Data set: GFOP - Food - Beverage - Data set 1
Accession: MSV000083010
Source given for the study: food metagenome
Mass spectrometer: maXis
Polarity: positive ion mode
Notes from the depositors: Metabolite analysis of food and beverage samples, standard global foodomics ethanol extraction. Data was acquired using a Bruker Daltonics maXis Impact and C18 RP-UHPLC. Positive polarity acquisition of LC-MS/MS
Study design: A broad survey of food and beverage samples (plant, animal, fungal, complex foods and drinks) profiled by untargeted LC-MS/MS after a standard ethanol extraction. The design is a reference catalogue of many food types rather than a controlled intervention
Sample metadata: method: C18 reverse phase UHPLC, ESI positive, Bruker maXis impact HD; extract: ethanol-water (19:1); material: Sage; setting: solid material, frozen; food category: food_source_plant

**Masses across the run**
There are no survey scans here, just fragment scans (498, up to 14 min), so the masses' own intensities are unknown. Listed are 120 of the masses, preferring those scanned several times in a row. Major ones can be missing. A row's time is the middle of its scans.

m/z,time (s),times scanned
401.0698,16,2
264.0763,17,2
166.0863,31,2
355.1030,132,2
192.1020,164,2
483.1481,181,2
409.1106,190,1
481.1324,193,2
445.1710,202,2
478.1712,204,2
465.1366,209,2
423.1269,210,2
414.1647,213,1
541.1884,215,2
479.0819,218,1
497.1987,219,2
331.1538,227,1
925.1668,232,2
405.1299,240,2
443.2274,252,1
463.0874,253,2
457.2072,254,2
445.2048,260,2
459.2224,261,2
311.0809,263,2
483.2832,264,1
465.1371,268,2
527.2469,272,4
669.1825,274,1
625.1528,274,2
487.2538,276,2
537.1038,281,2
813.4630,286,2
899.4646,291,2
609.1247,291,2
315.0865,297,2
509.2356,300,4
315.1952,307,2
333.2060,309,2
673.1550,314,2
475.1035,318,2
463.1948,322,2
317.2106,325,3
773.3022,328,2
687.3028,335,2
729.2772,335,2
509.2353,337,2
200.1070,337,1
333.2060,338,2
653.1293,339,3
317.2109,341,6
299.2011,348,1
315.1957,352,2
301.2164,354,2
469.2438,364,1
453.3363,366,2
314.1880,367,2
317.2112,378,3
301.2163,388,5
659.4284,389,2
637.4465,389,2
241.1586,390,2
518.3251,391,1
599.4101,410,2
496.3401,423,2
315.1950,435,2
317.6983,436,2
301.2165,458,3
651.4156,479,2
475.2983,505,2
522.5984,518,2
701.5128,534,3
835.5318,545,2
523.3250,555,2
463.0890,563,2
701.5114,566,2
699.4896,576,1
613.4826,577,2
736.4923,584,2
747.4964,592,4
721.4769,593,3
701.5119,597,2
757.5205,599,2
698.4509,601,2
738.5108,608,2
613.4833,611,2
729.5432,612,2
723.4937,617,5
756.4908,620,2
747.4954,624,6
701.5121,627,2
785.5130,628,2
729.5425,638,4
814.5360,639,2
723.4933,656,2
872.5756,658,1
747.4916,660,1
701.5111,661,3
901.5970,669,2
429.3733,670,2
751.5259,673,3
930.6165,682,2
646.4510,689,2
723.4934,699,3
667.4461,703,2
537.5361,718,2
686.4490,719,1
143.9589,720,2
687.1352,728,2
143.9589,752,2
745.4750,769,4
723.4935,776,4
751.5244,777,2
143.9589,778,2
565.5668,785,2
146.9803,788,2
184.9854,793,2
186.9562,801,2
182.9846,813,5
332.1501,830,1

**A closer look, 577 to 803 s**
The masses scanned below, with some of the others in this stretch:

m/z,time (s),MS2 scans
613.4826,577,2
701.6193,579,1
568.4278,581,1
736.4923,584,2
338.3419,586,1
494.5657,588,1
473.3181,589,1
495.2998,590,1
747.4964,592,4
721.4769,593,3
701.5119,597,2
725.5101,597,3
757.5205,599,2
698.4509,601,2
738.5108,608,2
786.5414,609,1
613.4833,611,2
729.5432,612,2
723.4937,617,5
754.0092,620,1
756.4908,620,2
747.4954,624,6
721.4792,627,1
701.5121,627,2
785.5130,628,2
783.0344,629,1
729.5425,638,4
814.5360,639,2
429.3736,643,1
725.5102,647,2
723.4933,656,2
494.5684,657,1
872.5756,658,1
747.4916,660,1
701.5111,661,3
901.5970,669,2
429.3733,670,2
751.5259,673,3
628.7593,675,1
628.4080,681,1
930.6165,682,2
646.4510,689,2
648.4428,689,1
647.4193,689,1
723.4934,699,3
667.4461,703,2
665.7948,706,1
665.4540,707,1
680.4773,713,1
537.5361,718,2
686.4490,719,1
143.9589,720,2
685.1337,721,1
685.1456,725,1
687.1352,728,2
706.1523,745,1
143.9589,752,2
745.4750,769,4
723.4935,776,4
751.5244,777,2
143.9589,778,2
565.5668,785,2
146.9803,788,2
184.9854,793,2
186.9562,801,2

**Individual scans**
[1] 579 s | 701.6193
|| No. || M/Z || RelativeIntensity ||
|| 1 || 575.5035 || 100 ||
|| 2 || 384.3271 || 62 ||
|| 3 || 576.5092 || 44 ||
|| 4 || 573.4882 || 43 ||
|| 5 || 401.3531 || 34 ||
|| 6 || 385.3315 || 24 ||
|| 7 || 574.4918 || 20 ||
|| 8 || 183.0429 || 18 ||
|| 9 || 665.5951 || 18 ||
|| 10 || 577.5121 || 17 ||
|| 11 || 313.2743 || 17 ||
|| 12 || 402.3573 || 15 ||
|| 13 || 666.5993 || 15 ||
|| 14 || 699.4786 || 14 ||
Best ion formula, uncertain: C44H81N2O4+.
Candidates for C44H80N2O4 [M+H]+, with the chance of each: CCCCCCC(O)CCCCCCCCCCC(=O)NCc1cccc(CNC(=O)CCCCCCCCCCC(O)CCCCCC)c1 14%; CCCCCCC(O)CCCCCCCCCCC(=O)NCc1ccc(CNC(=O)CCCCCCCCCCC(O)CCCCCC)cc1 8%; not listed 78%
Peak assignments: 313.2743: C19H37O3+; 384.3271: C26H42NO+; 401.3531: C26H45N2O+; 573.4882: C37H65O4+ (C7H16N2 lost); 575.5035: C37H67O4+ (C7H14N2 lost)

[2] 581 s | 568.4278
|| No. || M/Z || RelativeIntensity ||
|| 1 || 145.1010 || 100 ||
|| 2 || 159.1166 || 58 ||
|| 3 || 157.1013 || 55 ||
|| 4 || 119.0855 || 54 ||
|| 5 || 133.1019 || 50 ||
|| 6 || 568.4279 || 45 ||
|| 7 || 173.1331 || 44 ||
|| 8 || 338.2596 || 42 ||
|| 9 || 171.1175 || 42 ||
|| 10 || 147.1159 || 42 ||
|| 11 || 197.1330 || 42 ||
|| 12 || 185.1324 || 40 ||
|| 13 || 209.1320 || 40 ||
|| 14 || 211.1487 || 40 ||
Small ions: 173.1331 C13H17+, 159.1166 C12H15+, 157.1013 C12H13+, 145.1010 C11H13+, 119.0855 C9H11+.

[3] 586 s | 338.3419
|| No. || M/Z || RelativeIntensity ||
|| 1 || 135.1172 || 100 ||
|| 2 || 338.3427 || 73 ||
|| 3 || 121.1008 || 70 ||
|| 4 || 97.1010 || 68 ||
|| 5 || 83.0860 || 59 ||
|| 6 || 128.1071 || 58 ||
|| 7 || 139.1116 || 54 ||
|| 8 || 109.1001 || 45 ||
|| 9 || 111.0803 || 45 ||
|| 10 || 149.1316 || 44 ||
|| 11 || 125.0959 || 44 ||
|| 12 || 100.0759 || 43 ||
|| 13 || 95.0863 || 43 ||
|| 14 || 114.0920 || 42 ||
C22H44NO+; most likely C22H43NO as [M+H]+. No structure assigned. Likely class: Fatty Acyls.
Peak assignments: 83.0860: C6H11+; 95.0863: C7H11+; 97.1010: C7H13+; 100.0759: C5H10NO+; 111.0803: C7H11O+; 114.0920: C6H12NO+; 121.1008: C9H13+; 125.0959: C8H13O+; 128.1071: C7H14NO+; 135.1172: C10H15+; 139.1116: C9H15O+ (C13H29N lost); 149.1316: C11H17+; 338.3427: precursor

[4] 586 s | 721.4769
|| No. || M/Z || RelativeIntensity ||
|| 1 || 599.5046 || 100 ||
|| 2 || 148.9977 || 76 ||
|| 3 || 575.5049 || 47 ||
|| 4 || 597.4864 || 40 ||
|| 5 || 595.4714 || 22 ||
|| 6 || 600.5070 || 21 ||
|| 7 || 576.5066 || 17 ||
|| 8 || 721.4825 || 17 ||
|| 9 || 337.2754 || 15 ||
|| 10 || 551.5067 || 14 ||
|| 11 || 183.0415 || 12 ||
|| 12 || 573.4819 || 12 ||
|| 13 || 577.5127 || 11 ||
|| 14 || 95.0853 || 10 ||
Ion formula C39H71NaO8P+; adduct and structure open. Likely class: Glycerophospholipids.
Peak assignments: 95.0853: C7H11+; 148.9977: C2H7NaO4P+; 575.5049: C37H67O4+ (C2H4NaO4P lost); 597.4864: C37H66NaO4+ (C2H5O4P lost); 721.4825: precursor

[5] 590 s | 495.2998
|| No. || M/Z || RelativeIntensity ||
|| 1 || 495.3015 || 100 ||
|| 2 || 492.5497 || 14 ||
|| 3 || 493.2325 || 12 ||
Best ion formula, uncertain: C33H39N2O2+. A better scan would help confirm this.

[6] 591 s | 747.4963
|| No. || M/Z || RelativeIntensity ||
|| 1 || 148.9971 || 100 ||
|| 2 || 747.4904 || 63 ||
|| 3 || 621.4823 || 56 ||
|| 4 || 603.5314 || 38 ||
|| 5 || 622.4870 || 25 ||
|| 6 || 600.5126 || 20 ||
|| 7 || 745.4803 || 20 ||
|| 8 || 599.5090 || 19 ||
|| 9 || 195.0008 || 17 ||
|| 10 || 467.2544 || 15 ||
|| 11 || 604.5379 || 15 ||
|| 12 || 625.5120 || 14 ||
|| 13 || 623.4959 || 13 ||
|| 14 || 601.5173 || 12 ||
C41H73NaO8P+; most likely C41H73O8P as [M+Na]+. No structure assigned.

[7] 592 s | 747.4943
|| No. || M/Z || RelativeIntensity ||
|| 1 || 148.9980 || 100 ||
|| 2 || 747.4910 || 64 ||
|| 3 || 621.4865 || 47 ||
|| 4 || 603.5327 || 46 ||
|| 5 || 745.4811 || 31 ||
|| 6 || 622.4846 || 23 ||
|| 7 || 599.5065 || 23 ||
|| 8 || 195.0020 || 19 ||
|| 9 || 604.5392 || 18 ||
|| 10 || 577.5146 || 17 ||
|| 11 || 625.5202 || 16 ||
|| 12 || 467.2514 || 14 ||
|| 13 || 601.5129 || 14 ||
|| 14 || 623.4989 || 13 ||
C41H73NaO8P+; most likely C41H73O8P as [M+Na]+. No structure assigned. Likely class: Glycerophospholipids.
Peak assignments: 148.9980: C2H7NaO4P+; 195.0020: C3H9NaO6P+; 467.2514: C23H41NaO6P+; 577.5146: C35H70NaO4+ (C6H3O4P lost); 623.4989: C39H68NaO4+ (C2H5O4P lost); 747.4910: precursor

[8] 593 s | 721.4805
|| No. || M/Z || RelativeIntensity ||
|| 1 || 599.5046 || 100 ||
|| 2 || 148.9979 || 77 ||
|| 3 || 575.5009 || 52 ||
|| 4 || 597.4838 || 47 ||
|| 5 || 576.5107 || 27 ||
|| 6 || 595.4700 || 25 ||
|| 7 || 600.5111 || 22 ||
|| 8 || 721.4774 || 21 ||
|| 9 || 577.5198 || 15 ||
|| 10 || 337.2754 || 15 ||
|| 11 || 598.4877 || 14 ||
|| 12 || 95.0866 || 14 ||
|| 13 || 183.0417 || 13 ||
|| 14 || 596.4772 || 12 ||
Ion formula C39H71NaO8P+; adduct and structure open. Likely class: Glycerophospholipids.
Peak assignments: 148.9979: C2H7NaO4P+; 575.5009: C35H68NaO4+ (C4H3O4P lost); 577.5198: C37H69O4+ (C2H2NaO4P lost); 597.4838: C37H66NaO4+ (C2H5O4P lost); 721.4774: precursor

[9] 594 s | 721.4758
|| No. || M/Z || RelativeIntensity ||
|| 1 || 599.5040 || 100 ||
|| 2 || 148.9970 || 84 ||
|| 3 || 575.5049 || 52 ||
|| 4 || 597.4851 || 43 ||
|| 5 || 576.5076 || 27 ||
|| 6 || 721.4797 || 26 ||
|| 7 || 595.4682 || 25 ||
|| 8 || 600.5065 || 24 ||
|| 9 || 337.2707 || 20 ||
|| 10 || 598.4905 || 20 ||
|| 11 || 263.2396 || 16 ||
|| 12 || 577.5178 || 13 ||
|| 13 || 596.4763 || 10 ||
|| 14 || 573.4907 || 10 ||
Ion formula C39H71NaO8P+; adduct and structure open. Likely class: Glycerophospholipids.
Peak assignments: 148.9970: C2H7NaO4P+; 337.2707: C19H38NaO3+; 575.5049: C37H67O4+ (C2H4NaO4P lost); 597.4851: C37H66NaO4+ (C2H5O4P lost); 721.4797: precursor

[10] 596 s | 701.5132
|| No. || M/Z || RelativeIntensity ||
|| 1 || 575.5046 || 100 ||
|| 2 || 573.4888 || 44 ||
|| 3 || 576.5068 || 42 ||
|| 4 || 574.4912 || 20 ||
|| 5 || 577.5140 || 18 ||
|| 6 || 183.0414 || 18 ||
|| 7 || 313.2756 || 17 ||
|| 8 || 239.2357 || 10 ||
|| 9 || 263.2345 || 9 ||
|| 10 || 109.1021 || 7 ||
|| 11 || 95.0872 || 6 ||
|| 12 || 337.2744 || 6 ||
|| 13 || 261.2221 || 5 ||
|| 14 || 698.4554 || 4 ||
Tentatively 1-palmitoyl-2-linoleoyl-glycero-3-phosphoethanol, CCCCCC=CCC=CCCCCCCCC(=O)OC(COC(=O)CCCCCCCCCCCCCCC)COP(=O)(O)OCC or a related isomer (C39H73O8P, [M+H]+). Likely class: Glycerophospholipids.
Peak assignments: 109.1021: C8H13+; 183.0414: C5H12O5P+; 261.2221: C18H29O+; 337.2744: C21H37O3+; 573.4888: C37H65O4+; 575.5046: C37H67O4+ (C2H7O4P lost)

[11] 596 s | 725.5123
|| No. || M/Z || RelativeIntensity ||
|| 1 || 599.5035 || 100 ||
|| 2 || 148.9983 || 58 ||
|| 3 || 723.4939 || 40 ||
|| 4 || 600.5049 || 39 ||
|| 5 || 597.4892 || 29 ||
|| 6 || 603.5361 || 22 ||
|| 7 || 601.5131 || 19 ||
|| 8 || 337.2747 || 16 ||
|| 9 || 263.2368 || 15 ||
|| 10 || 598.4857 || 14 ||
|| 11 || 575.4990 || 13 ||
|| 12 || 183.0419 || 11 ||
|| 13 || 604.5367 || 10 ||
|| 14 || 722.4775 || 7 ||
C41H74O8P+; most likely C41H73O8P as [M+H]+. No structure assigned. Likely class: Glycerophospholipids.
Peak assignments: 183.0419: C5H12O5P+; 263.2368: C18H31O+; 337.2747: C21H37O3+; 597.4892: C39H65O4+; 599.5035: C39H67O4+ (C2H7O4P lost); 603.5361: C39H71O4+ (C2H3O4P lost)

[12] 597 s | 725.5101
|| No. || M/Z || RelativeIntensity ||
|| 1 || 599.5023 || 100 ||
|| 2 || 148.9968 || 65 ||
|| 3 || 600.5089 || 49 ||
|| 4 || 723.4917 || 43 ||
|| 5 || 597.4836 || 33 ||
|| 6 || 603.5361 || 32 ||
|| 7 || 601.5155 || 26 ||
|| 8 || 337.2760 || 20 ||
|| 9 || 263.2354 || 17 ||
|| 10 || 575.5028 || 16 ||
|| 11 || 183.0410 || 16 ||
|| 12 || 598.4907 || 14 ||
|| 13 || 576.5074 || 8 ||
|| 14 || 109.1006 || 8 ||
C41H74O8P+; most likely C41H73O8P as [M+H]+. No structure assigned.

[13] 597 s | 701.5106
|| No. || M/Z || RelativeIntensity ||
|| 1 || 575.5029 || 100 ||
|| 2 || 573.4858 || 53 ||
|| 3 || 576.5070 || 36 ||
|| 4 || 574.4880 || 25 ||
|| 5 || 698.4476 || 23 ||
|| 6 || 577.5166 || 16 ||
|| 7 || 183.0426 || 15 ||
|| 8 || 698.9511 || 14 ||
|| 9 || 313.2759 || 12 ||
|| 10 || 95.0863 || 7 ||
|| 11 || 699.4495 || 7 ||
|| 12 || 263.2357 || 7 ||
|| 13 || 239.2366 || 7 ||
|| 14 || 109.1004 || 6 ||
Tentatively 1-palmitoyl-2-linoleoyl-glycero-3-phosphoethanol, CCCCCC=CCC=CCCCCCCCC(=O)OC(COC(=O)CCCCCCCCCCCCCCC)COP(=O)(O)OCC or a related isomer (C39H73O8P, [M+H]+). Likely class: Glycerophospholipids.
Peak assignments: 95.0863: C7H11+; 109.1004: C8H13+; 183.0426: C5H12O5P+; 239.2366: C16H31O+; 573.4858: C37H65O4+; 575.5029: C37H67O4+ (C2H7O4P lost); 577.5166: C37H69O4+ (C2H5O4P lost)

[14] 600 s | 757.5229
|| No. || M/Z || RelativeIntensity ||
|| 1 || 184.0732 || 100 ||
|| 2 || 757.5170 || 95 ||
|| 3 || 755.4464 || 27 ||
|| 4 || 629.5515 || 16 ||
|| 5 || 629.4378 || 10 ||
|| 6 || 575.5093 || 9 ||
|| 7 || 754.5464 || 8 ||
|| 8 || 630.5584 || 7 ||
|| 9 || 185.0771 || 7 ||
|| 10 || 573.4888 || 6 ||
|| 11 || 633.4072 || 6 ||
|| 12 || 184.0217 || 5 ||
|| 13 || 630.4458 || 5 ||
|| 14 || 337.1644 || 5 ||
Best ion formula, uncertain: C41H75NO9P+. The selected precursor is its M+1 isotope peak.

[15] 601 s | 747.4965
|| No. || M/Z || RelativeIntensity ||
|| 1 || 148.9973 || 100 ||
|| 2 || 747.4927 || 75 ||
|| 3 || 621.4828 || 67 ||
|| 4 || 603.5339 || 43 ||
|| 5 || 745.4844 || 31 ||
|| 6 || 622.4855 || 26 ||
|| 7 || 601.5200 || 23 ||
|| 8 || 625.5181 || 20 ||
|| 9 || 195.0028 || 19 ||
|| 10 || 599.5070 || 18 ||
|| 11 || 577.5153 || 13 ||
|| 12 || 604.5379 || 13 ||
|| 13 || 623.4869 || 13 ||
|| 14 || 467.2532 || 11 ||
C41H73NaO8P+; most likely C41H73O8P as [M+Na]+. No structure assigned. Likely class: Glycerophospholipids.
Peak assignments: 148.9973: C2H7NaO4P+; 195.0028: C3H9NaO6P+; 467.2532: C23H41NaO6P+; 577.5153: C35H70NaO4+ (C6H3O4P lost); 601.5200: C39H69O4+ (C2H4NaO4P lost); 625.5181: C39H70NaO4+ (C2H3O4P lost); 747.4927: precursor

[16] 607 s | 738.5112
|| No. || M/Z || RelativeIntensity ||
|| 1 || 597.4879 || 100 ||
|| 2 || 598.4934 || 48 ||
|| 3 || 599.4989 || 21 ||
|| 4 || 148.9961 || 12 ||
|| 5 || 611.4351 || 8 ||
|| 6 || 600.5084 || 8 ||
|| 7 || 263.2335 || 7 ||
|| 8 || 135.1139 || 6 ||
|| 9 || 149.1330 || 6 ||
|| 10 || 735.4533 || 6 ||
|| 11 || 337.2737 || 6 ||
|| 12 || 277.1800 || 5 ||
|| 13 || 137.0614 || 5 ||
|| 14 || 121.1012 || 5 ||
C41H73NO8P+; most likely C41H72NO8P as [M+H]+. No structure assigned. Likely class: Glycerophospholipids.
Peak assignments: 121.1012: C9H13+; 149.1330: C11H17+; 277.1800: C17H25O3+; 337.2737: C21H37O3+; 597.4879: C39H65O4+ (C2H8NO4P lost)

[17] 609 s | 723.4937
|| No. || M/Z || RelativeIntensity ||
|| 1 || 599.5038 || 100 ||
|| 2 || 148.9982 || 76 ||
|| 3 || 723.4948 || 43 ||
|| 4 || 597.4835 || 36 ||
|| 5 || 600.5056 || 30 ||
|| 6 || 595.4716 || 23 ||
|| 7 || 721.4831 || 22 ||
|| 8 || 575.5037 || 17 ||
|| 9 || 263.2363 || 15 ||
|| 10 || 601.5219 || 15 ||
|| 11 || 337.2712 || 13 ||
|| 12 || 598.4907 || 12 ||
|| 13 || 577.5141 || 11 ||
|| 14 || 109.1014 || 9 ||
Ion formula C39H73NaO8P+; adduct and structure open. Likely class: Glycerophospholipids. Another ion of the same compound would help confirm this.
Peak assignments: 109.1014: C8H13+; 148.9982: C2H7NaO4P+; 263.2363: C18H31O+; 337.2712: C19H38NaO3+; 575.5037: C37H67O4+ (C2H6NaO4P lost); 598.4907: C37H67NaO4+•; 723.4948: precursor

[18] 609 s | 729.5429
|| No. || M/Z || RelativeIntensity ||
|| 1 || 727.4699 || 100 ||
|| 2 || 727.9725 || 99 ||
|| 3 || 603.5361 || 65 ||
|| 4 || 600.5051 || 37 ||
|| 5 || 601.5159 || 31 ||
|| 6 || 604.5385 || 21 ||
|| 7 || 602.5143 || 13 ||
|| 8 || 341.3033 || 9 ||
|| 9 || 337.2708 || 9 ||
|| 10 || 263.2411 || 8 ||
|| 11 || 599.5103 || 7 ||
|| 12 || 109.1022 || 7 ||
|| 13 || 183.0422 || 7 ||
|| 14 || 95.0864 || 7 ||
Ion formula C41H78O8P+; adduct and structure open. A better scan would help confirm this.

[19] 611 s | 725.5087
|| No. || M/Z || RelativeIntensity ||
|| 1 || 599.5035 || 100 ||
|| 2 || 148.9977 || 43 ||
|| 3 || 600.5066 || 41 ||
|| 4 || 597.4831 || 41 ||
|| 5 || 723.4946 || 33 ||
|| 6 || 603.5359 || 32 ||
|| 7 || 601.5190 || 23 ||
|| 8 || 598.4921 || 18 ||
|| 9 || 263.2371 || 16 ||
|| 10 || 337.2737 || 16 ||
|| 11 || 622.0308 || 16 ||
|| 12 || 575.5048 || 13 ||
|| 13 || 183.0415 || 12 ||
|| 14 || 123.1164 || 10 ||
C41H74O8P+; most likely C41H73O8P as [M+H]+. No structure assigned. Likely class: Glycerophospholipids.
Peak assignments: 123.1164: C9H15+; 183.0415: C5H12O5P+; 263.2371: C18H31O+; 337.2737: C21H37O3+; 575.5048: C37H67O4+ (C4H7O4P lost); 599.5035: C39H67O4+ (C2H7O4P lost); 601.5190: C39H69O4+ (C2H5O4P lost); 603.5359: C39H71O4+ (C2H3O4P lost)

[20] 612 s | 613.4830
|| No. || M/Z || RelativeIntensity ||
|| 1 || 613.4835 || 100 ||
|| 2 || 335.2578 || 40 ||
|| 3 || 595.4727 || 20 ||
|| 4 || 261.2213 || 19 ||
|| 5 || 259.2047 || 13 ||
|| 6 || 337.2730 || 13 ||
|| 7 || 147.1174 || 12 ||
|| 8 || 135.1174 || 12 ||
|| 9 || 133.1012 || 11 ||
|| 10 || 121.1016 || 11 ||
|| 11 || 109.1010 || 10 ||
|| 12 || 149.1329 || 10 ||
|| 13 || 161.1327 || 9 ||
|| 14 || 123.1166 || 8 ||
Ion formula C39H65O5+; adduct and structure open. Likely class: Glycerolipids.
Peak assignments: 109.1010: C8H13+; 121.1016: C9H13+; 123.1166: C9H15+; 133.1012: C10H13+; 135.1174: C10H15+; 147.1174: C11H15+; 149.1329: C11H17+; 161.1327: C12H17+; 259.2047: C18H27O+; 261.2213: C18H29O+; 335.2578: C21H35O3+; 337.2730: C21H37O3+; 595.4727: C39H63O4+ (H2O lost); 613.4835: precursor

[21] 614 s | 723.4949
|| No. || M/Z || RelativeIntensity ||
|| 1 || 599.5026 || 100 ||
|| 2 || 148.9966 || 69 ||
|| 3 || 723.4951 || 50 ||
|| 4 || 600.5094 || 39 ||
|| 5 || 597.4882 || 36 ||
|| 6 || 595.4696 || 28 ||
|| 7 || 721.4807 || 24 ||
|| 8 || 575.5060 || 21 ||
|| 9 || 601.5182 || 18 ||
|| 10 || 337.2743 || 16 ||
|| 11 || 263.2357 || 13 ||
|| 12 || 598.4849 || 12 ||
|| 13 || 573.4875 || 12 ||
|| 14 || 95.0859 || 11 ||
Tentatively CCCCCC=CCC=CCCCCCCCC(=O)OCC(COP(=O)(O)OCC)OC(=O)CCCCCCCCCCCCCCC or a related isomer (C39H73O8P, [M+Na]+). Likely class: Glycerophospholipids. Another ion of the same compound would help confirm this.
Peak assignments: 95.0859: C7H11+; 148.9966: C2H7NaO4P+; 337.2743: C21H37O3+; 599.5026: C37H68NaO4+ (C2H5O4P lost); 601.5182: C37H70NaO4+ (C2H3O4P lost); 723.4951: precursor

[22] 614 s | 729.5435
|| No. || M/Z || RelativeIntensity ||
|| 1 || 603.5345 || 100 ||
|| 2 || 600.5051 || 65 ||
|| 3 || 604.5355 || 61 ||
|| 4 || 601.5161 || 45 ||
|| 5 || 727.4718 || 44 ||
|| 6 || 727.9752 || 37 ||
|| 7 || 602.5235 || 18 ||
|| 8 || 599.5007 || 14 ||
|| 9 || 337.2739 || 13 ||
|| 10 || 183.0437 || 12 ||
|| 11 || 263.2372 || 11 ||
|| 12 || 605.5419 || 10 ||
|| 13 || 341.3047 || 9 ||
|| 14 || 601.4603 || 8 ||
Tentatively CCCCCC=CCC=CCCCCCCCC(=O)OC(COC(=O)CCCCCCCCCCCCCCCCC)COP(=O)(O)OCC or a related isomer (C41H77O8P, [M+H]+).
Peak assignments: 183.0437: C12H7O2+; 263.2372: C18H31O+; 337.2739: C21H37O3+; 341.3047: C21H41O3+; 601.4603: C34H66O6P+ (C7H12O2 lost); 603.5345: C39H71O4+ (C2H7O4P lost)

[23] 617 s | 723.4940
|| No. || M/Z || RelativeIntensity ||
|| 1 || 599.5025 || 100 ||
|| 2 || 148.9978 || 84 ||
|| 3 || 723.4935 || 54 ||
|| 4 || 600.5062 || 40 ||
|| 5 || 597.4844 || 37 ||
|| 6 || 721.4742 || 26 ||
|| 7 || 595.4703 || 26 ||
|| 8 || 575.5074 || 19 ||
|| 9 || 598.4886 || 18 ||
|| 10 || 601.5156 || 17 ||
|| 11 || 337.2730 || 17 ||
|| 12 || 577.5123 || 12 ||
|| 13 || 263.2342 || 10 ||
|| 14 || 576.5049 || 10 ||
Tentatively CCCCCC=CCC=CCCCCCCCC(=O)OCC(COP(=O)(O)OCC)OC(=O)CCCCCCCCCCCCCCC or a related isomer (C39H73O8P, [M+Na]+). Likely class: Glycerophospholipids. Another ion of the same compound would help confirm this.
Peak assignments: 148.9978: C2H7NaO4P+; 263.2342: C16H32NaO+; 337.2730: C21H37O3+; 599.5025: C37H68NaO4+ (C2H5O4P lost); 601.5156: C37H70NaO4+ (C2H3O4P lost); 723.4935: precursor

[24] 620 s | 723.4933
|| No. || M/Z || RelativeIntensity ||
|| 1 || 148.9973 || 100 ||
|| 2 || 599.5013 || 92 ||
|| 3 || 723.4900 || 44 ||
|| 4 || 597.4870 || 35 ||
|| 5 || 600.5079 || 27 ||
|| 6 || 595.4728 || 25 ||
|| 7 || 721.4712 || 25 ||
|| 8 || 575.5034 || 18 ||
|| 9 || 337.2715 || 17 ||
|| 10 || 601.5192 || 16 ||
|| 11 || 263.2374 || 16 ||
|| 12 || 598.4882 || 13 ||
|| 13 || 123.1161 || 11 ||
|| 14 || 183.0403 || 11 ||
Tentatively CCCCCC=CCC=CCCCCCCCC(=O)OCC(COP(=O)(O)OCC)OC(=O)CCCCCCCCCCCCCCC or a related isomer (C39H73O8P, [M+Na]+). Likely class: Glycerophospholipids. Another ion of the same compound would help confirm this.
Peak assignments: 123.1161: C9H15+; 148.9973: C2H7NaO4P+; 263.2374: C18H31O+; 337.2715: C19H38NaO3+; 575.5034: C37H67O4+ (C2H6NaO4P lost); 599.5013: C37H68NaO4+ (C2H5O4P lost); 723.4900: precursor

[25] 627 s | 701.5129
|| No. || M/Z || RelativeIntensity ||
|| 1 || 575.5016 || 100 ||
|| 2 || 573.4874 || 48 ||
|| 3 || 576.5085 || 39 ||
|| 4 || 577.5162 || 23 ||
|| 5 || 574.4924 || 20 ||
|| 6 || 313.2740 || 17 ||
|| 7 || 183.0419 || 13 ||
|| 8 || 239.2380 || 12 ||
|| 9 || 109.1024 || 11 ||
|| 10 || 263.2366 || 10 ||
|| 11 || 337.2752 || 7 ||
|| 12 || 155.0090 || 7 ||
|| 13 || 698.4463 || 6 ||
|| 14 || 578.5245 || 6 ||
Tentatively 1-palmitoyl-2-linoleoyl-glycero-3-phosphoethanol, CCCCCC=CCC=CCCCCCCCC(=O)OC(COC(=O)CCCCCCCCCCCCCCC)COP(=O)(O)OCC or a related isomer (C39H73O8P, [M+H]+). Likely class: Glycerophospholipids.
Peak assignments: 183.0419: C5H12O5P+; 263.2366: C18H31O+; 313.2740: C19H37O3+; 573.4874: C37H65O4+; 575.5016: C37H67O4+ (C2H7O4P lost)

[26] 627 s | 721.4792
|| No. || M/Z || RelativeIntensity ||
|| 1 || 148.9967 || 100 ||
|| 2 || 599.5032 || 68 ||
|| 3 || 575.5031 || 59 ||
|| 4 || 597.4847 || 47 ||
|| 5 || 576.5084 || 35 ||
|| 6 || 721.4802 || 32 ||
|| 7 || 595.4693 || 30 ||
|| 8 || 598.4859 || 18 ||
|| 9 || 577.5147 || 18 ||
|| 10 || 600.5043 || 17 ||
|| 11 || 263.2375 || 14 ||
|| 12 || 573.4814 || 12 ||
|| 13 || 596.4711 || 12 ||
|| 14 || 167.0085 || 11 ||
CCC=CCC=CCC=CCCCCCCCC(=O)OC(COC(=O)CCCCCCCCCCCCCCC)COP(=O)(O)OCC or a close isomer (C39H71O8P, [M+Na]+). Likely class: Glycerophospholipids.
Candidates for C39H71O8P [M+Na]+, with the chance of each: CCC=CCC=CCC=CCCCCCCCC(=O)OC(COC(=O)CCCCCCCCCCCCCCC)COP(=O)(O)OCC 32%; CCCC=CCC=CCCCCCCCC(=O)OC(COC(=O)CCCCCCCC=CCCCCCCCC)COP(=O)(O)OCC 4%; CCC=CCC=CCC=CCCCCCCCCCC(=O)OC(COC(=O)CCCCCCCCCCCCC)COP(=O)(O)OCC 3%; not listed 61%
Peak assignments: 148.9967: C2H7NaO4P+; 167.0085: C2H9NaO5P+; 263.2375: C18H31O+; 597.4847: C37H66NaO4+ (C2H5O4P lost); 599.5032: C37H68NaO4+ (C2H3O4P lost)

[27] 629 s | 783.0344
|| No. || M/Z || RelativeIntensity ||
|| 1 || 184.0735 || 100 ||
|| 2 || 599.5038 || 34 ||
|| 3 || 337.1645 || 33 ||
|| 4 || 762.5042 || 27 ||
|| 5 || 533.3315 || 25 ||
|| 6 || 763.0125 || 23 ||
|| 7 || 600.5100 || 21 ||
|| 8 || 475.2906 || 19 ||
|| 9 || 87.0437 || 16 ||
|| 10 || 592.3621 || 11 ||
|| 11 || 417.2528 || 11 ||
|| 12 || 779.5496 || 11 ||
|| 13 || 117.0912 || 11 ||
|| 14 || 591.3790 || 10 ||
Small ions: 117.0912 C6H13O2+, 87.0437 C4H7O2+.

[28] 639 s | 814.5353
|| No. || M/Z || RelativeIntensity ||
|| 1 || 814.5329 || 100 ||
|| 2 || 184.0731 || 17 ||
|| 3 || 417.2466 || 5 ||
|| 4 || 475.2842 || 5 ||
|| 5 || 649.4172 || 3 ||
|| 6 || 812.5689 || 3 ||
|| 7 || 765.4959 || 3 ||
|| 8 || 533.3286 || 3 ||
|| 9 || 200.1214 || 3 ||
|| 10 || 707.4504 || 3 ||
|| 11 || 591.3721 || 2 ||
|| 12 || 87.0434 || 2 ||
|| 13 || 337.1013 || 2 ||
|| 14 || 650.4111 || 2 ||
Ion formula C45H78NNaO8P+; adduct and structure open. Likely class: Glycerophospholipids. Another ion of the same compound would help confirm this.
Peak assignments: 87.0434: C4H7O2+; 475.2842: C27H42NO4P+•; 533.3286: C30H48NO5P+•; 814.5329: precursor

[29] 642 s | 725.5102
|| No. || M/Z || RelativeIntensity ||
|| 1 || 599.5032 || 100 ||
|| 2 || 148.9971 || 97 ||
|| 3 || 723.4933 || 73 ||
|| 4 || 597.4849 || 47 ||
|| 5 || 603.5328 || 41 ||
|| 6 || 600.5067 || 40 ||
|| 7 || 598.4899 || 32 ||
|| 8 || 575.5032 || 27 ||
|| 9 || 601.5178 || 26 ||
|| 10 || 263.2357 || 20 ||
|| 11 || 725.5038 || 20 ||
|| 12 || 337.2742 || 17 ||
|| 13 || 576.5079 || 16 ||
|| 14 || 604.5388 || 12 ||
C41H74O8P+; most likely C41H73O8P as [M+H]+. No structure assigned.

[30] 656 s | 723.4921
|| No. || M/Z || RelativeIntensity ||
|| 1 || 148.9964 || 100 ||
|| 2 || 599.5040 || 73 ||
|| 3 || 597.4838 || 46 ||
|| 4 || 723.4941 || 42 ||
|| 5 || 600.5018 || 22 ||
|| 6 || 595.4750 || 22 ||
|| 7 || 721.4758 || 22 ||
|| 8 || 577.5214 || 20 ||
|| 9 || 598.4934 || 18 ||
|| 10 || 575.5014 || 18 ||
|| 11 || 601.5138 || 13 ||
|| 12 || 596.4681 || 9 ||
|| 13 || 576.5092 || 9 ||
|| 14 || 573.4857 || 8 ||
Ion formula C39H73NaO8P+; adduct and structure open.

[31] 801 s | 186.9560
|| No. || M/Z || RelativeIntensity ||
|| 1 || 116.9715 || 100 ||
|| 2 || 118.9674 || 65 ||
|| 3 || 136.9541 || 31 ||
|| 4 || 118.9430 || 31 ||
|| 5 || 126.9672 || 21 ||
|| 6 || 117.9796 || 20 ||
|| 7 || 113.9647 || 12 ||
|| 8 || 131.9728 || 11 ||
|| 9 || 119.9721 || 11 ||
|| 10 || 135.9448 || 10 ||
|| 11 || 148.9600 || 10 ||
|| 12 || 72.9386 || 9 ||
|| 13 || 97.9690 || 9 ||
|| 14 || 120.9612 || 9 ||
Likely inorganic or metal-containing ion.

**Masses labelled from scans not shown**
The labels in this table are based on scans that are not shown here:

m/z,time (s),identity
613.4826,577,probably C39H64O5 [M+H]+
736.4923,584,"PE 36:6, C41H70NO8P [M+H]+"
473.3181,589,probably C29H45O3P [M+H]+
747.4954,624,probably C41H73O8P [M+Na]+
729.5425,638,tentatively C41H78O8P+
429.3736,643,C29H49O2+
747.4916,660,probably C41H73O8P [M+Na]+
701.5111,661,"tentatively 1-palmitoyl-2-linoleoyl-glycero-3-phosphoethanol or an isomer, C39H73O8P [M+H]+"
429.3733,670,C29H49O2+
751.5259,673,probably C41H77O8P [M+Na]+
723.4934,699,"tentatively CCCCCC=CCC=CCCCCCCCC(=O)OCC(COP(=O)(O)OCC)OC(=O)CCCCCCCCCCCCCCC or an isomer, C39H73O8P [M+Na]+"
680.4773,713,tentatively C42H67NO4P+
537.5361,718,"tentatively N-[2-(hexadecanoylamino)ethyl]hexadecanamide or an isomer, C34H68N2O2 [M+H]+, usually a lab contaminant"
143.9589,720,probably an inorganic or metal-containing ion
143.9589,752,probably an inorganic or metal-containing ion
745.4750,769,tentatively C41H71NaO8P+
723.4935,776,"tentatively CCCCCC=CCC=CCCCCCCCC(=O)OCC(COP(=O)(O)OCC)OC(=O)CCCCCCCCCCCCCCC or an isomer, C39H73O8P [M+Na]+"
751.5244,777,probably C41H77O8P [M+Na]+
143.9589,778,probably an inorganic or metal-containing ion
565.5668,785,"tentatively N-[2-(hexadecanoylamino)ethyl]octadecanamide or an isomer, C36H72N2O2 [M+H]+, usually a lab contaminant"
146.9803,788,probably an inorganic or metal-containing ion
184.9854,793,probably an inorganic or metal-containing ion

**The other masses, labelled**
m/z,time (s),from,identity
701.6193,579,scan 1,tentatively C44H81N2O4+
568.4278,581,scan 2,not assigned
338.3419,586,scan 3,probably C22H43NO [M+H]+
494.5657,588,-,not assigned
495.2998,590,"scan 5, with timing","tentatively C33H39N2O2+, though it may just be [M+Na]+ of the molecule that gives 473.3181 (C29H45O3P)"
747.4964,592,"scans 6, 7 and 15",probably C41H73O8P [M+Na]+
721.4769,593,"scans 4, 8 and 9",C39H71NaO8P+
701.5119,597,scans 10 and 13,"tentatively 1-palmitoyl-2-linoleoyl-glycero-3-phosphoethanol or an isomer, C39H73O8P [M+H]+"
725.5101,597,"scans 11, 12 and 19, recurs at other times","probably C41H73O8P [M+H]+ (perhaps background, or a peak's tail)"
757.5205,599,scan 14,perhaps an isotope peak of C41H75NO9P+
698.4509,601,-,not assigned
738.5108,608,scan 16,probably C41H72NO8P [M+H]+
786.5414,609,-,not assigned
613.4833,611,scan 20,C39H65O5+
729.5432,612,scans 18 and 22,"tentatively CCCCCC=CCC=CCCCCCCCC(=O)OC(COC(=O)CCCCCCCCCCCCCCCCC)COP(=O)(O)OCC or an isomer, C41H77O8P [M+H]+"
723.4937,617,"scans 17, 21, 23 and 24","tentatively CCCCCC=CCC=CCCCCCCCC(=O)OCC(COP(=O)(O)OCC)OC(=O)CCCCCCCCCCCCCCC or an isomer, C39H73O8P [M+Na]+"
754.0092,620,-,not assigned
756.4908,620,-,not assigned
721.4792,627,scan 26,"CCC=CCC=CCC=CCCCCCCCC(=O)OC(COC(=O)CCCCCCCCCCCCCCC)COP(=O)(O)OCC or an isomer, C39H71O8P [M+Na]+"
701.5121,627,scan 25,"tentatively 1-palmitoyl-2-linoleoyl-glycero-3-phosphoethanol or an isomer, C39H73O8P [M+H]+"
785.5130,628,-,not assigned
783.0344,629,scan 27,not assigned
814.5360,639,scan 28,probably C45H78NNaO8P+
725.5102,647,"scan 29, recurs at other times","probably C41H73O8P [M+H]+ (perhaps background, or a peak's tail)"
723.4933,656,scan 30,probably C39H73NaO8P+
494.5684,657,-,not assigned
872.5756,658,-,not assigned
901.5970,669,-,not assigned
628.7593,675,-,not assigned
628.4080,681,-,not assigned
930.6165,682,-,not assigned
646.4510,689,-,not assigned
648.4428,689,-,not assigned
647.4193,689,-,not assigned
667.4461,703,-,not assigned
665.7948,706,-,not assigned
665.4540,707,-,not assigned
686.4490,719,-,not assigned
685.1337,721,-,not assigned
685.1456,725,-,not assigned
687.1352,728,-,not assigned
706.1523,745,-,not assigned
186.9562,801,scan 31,probably an inorganic or metal-containing ion